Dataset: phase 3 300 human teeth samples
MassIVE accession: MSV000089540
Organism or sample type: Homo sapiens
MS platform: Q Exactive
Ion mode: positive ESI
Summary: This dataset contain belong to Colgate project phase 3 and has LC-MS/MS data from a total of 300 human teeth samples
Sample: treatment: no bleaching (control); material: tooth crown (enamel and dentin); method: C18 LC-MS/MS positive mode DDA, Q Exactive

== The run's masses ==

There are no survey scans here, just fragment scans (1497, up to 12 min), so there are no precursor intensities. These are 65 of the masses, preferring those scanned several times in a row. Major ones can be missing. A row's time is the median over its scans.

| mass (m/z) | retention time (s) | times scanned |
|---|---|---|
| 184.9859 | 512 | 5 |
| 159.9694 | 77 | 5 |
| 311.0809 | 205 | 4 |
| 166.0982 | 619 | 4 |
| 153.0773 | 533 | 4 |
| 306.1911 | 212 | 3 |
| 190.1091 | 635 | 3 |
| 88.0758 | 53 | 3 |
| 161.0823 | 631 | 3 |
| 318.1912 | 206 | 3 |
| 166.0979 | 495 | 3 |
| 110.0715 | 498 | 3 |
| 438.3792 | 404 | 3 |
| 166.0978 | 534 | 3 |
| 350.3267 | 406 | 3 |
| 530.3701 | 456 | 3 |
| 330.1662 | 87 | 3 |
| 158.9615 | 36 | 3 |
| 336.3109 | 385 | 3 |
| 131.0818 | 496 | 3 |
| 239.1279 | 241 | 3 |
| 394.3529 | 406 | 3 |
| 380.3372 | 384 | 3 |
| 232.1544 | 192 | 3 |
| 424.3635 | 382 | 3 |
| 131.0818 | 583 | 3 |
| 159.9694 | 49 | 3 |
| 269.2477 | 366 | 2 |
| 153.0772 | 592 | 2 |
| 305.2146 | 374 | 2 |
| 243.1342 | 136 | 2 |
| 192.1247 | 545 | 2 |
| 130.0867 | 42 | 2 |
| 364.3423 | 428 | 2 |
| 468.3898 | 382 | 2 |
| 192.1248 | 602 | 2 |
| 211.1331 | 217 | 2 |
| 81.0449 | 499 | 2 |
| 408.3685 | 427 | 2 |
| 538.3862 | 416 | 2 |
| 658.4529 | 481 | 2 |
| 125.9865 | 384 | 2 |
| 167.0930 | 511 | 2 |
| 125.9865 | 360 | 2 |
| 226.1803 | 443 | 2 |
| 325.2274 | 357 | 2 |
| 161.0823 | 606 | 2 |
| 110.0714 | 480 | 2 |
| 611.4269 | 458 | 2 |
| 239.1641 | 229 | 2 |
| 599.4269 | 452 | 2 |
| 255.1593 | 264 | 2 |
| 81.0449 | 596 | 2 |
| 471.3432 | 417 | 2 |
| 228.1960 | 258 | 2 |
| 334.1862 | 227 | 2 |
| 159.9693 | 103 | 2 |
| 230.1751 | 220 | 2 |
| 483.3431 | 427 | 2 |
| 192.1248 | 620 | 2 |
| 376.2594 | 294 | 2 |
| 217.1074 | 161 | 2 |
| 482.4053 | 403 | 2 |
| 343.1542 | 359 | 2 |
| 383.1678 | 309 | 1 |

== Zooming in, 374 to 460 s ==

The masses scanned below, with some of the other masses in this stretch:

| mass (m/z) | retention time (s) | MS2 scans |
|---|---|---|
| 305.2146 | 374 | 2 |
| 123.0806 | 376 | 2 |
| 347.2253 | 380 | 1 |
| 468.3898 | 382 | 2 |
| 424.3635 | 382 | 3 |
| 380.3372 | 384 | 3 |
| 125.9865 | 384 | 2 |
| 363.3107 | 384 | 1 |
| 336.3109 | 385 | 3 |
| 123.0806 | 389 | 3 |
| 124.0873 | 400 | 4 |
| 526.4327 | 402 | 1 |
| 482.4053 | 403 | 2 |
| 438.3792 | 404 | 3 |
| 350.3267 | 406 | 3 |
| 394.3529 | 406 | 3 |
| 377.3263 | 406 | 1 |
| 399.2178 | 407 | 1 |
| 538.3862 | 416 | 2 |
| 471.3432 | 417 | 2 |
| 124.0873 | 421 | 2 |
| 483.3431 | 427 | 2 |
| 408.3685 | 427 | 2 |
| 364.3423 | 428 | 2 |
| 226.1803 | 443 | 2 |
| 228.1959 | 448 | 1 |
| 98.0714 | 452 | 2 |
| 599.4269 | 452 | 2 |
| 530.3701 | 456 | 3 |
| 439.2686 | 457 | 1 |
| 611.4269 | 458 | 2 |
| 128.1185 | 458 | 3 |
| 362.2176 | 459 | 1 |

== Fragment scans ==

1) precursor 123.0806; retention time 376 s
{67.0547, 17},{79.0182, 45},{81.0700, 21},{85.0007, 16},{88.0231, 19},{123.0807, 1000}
Likely formula C8H10O ([M+H]+, ion C8H11O+).
Peaks:
- 67.0547: C5H7+ (loss of C3H4O)
- 79.0182: C5H3O+ (loss of C3H8)
- 81.0700: C6H9+ (loss of C2H2O)
- 123.0807: C8H11O+ precursor
Candidates for C8H10O [M+H]+, with the chance of each:
- 4-Methylbenzyl alcohol, Cc1ccc(CO)cc1, p=17%
- 7-methylidenebicyclo[2.2.1]heptan-2-one, C=C1C2CCC1C(=O)C2, p=3%
- bicyclo[3.2.1]oct-6-en-3-one, O=C1CC2C=CC(C1)C2, p=3%
- none of these, p=77%

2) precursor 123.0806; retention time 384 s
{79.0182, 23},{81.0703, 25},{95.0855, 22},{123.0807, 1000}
Likely formula C8H10O ([M+H]+, ion C8H11O+).
Peaks:
- 79.0182: C5H3O+ (loss of C3H8)
- 81.0703: C6H9+ (loss of C2H2O)
- 95.0855: C7H11+ (loss of CO)
- 123.0807: C8H11O+ precursor
Candidates for C8H10O [M+H]+, with the chance of each:
- 3-methylbicyclo[2.2.1]hept-5-en-2-one, CC1C(=O)C2C=CC1C2, p=10%
- 7-methylbicyclo[2.2.1]hept-5-en-2-one, CC1C2C=CC1C(=O)C2, p=5%
- bicyclo[3.2.1]oct-6-en-8-one, O=C1C2C=CC1CCC2, p=5%
- none of these, p=80%

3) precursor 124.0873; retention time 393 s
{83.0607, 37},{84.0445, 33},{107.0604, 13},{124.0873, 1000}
Composition C6H10N3+; not identified further. Likely class: Diazines.
Peaks:
- 83.0607: C4H7N2+ (loss of C2H3N)
- 107.0604: C6H7N2+ (loss of NH3)
- 124.0873: C6H10N3+ precursor

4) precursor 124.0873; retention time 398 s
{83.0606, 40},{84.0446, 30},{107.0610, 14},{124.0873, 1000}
Composition C6H10N3+; not identified further. Likely class: Diazines.
Peaks:
- 83.0606: C4H7N2+ (loss of C2H3N)
- 107.0610: C6H7N2+ (loss of NH3)
- 124.0873: C6H10N3+ precursor

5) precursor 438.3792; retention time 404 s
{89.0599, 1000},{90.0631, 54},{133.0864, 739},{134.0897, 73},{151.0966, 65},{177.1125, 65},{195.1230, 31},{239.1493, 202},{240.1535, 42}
Likely formula C23H48O6 ([M+NH4]+, ion C23H52NO6+). Likely class: Organooxygen compounds.
Peaks:
- 151.0966: C6H15O4+
- 239.1493: C10H23O6+
Candidates for C23H48O6 [M+NH4]+, with the chance of each:
- 2-[2-[2-[2-(2-tridecoxyethoxy)ethoxy]ethoxy]ethoxy]ethanol, CCCCCCCCCCCCCOCCOCCOCCOCCOCCO, p=13%
- CCCCCCCCCCCC(C)OCCOCCOCCOCCOCCO (in silico), p=8%
- CCCCCCCC(CCCCC)OCCOCCOCCOCCOCCO, p=3%
- none of these, p=76%

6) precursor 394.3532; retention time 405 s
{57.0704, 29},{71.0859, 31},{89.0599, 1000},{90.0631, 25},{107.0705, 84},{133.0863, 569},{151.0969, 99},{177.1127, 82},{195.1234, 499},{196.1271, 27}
Likely formula C21H44O5 ([M+NH4]+, ion C21H48NO5+). Likely class: Organooxygen compounds.
Peaks:
- 107.0705: C4H11O3+
- 151.0969: C6H15O4+
- 195.1234: C8H19O5+
Candidates for C21H44O5 [M+NH4]+, with the chance of each:
- 2-[2-[2-(2-tridecoxyethoxy)ethoxy]ethoxy]ethanol, CCCCCCCCCCCCCOCCOCCOCCOCCO, p=13%
- 2-[2-[2-(2-tridecan-7-yloxyethoxy)ethoxy]ethoxy]ethanol, CCCCCCC(CCCCCC)OCCOCCOCCOCCO, p=6%
- CCCCCCCCCCCC(C)OCCOCCOCCOCCO (in silico), p=4%
- none of these, p=77%

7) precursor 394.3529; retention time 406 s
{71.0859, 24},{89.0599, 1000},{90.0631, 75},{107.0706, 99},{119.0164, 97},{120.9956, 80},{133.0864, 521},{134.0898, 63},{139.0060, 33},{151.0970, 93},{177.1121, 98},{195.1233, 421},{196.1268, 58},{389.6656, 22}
Likely formula C21H44O5 ([M+NH4]+, ion C21H48NO5+). Likely class: Organooxygen compounds.
Peaks:
- 107.0706: C4H11O3+
- 151.0970: C6H15O4+
- 195.1233: C8H19O5+
Candidates for C21H44O5 [M+NH4]+, with the chance of each:
- 2-[2-[2-(2-tridecoxyethoxy)ethoxy]ethoxy]ethanol, CCCCCCCCCCCCCOCCOCCOCCOCCO, p=13%
- 2-[2-[2-(2-tridecan-7-yloxyethoxy)ethoxy]ethoxy]ethanol, CCCCCCC(CCCCCC)OCCOCCOCCOCCO, p=6%
- CCCCCCCCCCCC(C)OCCOCCOCCOCCO (in silico), p=4%
- none of these, p=77%

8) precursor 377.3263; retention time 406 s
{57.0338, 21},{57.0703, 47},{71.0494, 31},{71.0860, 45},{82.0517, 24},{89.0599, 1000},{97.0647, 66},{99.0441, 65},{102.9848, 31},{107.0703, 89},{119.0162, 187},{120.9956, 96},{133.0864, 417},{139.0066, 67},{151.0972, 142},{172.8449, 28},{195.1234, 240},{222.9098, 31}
Appears at about the same time as scan 6, and the two masses fit one molecule, C21H44O5, as [M+NH4]+ there and [M+H]+ here. Tentatively 2-[2-[2-(2-tridecoxyethoxy)ethoxy]ethoxy]ethanol, CCCCCCCCCCCCCOCCOCCOCCOCCO or a related isomer (C21H44O5, [M+H]+). Likely class: Organooxygen compounds.
Peaks:
- 57.0703: C4H9+
- 71.0860: C5H11+
- 97.0647: C6H9O+
- 99.0441: C5H7O2+
- 107.0703: C4H11O3+
- 151.0972: C6H15O4+
- 195.1234: C8H19O5+
Candidates for C21H44O5 [M+H]+, with the chance of each:
- 2-[2-[2-(2-tridecoxyethoxy)ethoxy]ethoxy]ethanol, CCCCCCCCCCCCCOCCOCCOCCOCCO, p=42%
- none of these, p=58%

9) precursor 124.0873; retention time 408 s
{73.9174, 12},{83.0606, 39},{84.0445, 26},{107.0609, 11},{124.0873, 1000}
Composition C6H10N3+; not identified further. Likely class: Diazines.
Peaks:
- 83.0606: C4H7N2+ (loss of C2H3N)
- 107.0609: C6H7N2+ (loss of NH3)
- 124.0873: C6H10N3+ precursor

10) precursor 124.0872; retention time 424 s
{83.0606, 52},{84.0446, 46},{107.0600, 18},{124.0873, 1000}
Composition C6H10N3+; not identified further. Likely class: Diazines.
Peaks:
- 83.0606: C4H7N2+ (loss of C2H3N)
- 107.0600: C6H7N2+ (loss of NH3)
- 124.0873: C6H10N3+ precursor

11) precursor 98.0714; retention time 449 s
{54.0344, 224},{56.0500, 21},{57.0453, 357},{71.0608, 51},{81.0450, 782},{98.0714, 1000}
Composition C4H8N3+; not identified further.
Peaks:
- 54.0344: C3H4N+ (loss of CH4N2)
- 57.0453: C2H5N2+ (loss of C2H3N)
- 71.0608: C3H7N2+ (loss of HCN)
- 81.0450: C4H5N2+ (loss of NH3)
- 98.0714: C4H8N3+ precursor

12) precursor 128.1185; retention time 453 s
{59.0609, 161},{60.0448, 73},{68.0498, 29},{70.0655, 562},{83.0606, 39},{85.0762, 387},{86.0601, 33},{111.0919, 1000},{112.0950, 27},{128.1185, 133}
Composition C6H14N3+; not identified further.
Peaks:
- 59.0609: C2H7N2+ (loss of C4H7N)
- 70.0655: C4H8N+ (loss of C2H6N2)
- 85.0762: C4H9N2+ (loss of C2H5N)
- 111.0919: C6H11N2+ (loss of NH3)
- 128.1185: C6H14N3+ precursor
Candidates for C6H13N3 [M+H]+, with the chance of each:
- 2-(2-methyl-4,5-dihydroimidazol-1-yl)ethanamine, CC1=NCCN1CCN, p=10%
- none of these, p=90%

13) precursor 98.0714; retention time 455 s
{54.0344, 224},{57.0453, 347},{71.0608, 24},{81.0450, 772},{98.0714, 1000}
Composition C4H8N3+; not identified further.
Peaks:
- 54.0344: C3H4N+ (loss of CH4N2)
- 57.0453: C2H5N2+ (loss of C2H3N)
- 81.0450: C4H5N2+ (loss of NH3)
- 98.0714: C4H8N3+ precursor

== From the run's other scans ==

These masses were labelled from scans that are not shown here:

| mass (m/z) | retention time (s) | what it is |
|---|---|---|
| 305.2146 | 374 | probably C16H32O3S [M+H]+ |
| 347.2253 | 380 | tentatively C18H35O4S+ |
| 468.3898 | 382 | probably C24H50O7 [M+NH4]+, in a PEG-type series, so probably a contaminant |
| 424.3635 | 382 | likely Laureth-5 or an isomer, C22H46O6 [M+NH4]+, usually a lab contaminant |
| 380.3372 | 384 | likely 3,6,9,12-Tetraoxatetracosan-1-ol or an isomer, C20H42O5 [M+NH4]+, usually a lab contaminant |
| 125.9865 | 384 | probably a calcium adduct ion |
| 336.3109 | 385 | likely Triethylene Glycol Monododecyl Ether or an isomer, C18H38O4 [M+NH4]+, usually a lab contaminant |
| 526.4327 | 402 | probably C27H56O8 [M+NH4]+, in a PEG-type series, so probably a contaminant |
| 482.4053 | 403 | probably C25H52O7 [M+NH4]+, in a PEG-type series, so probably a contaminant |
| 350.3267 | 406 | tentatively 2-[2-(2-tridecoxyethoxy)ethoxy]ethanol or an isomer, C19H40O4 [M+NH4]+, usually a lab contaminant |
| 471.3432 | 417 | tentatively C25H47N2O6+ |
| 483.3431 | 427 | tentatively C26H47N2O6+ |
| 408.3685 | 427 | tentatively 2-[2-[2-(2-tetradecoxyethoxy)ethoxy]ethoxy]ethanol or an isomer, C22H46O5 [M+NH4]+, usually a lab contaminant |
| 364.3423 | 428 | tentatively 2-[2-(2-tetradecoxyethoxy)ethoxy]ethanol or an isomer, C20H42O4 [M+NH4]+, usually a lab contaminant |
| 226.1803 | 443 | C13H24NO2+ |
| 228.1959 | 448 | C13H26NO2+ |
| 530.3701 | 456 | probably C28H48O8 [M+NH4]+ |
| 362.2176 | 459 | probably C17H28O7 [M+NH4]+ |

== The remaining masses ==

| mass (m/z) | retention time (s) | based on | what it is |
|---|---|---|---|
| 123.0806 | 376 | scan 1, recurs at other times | probably C8H10O [M+H]+ (perhaps background, or a peak's tail) |
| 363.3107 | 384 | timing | probably [M+H]+ of the molecule that gives 380.3372 (likely 3,6,9,12-Tetraoxatetracosan-1-ol or an isomer), usually a lab contaminant |
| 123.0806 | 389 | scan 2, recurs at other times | probably C8H10O [M+H]+ (perhaps background, or a peak's tail) |
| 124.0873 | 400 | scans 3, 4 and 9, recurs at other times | C6H10N3+ (perhaps background, or a peak's tail) |
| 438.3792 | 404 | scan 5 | probably C23H48O6 [M+NH4]+, in a PEG-type series, so probably a contaminant |
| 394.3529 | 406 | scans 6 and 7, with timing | probably [M+NH4]+ of the molecule that gives 377.3263 (C21H44O5), usually a lab contaminant |
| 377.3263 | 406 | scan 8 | tentatively 2-[2-[2-(2-tridecoxyethoxy)ethoxy]ethoxy]ethanol or an isomer, C21H44O5 [M+H]+, usually a lab contaminant |
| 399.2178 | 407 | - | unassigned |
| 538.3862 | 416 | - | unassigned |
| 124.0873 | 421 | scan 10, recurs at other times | C6H10N3+ (perhaps background, or a peak's tail) |
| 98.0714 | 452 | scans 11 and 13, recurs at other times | C4H8N3+ (perhaps background, or a peak's tail) |
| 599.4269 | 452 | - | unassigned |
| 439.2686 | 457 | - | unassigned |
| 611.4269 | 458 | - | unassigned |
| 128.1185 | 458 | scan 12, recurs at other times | C6H14N3+ (perhaps background, or a peak's tail) |

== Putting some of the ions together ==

- At 384 s, 2 masses probably come from one molecule, likely 3,6,9,12-Tetraoxatetracosan-1-ol or an isomer (C20H42O5), usually a lab contaminant: 380.3372 [M+NH4]+ and 363.3107 [M+H]+.
- At 406 s, 2 masses probably come from one molecule, tentatively 2-[2-[2-(2-tridecoxyethoxy)ethoxy]ethoxy]ethanol or an isomer (C21H44O5), usually a lab contaminant: 377.3263 [M+H]+ and 394.3529 [M+NH4]+.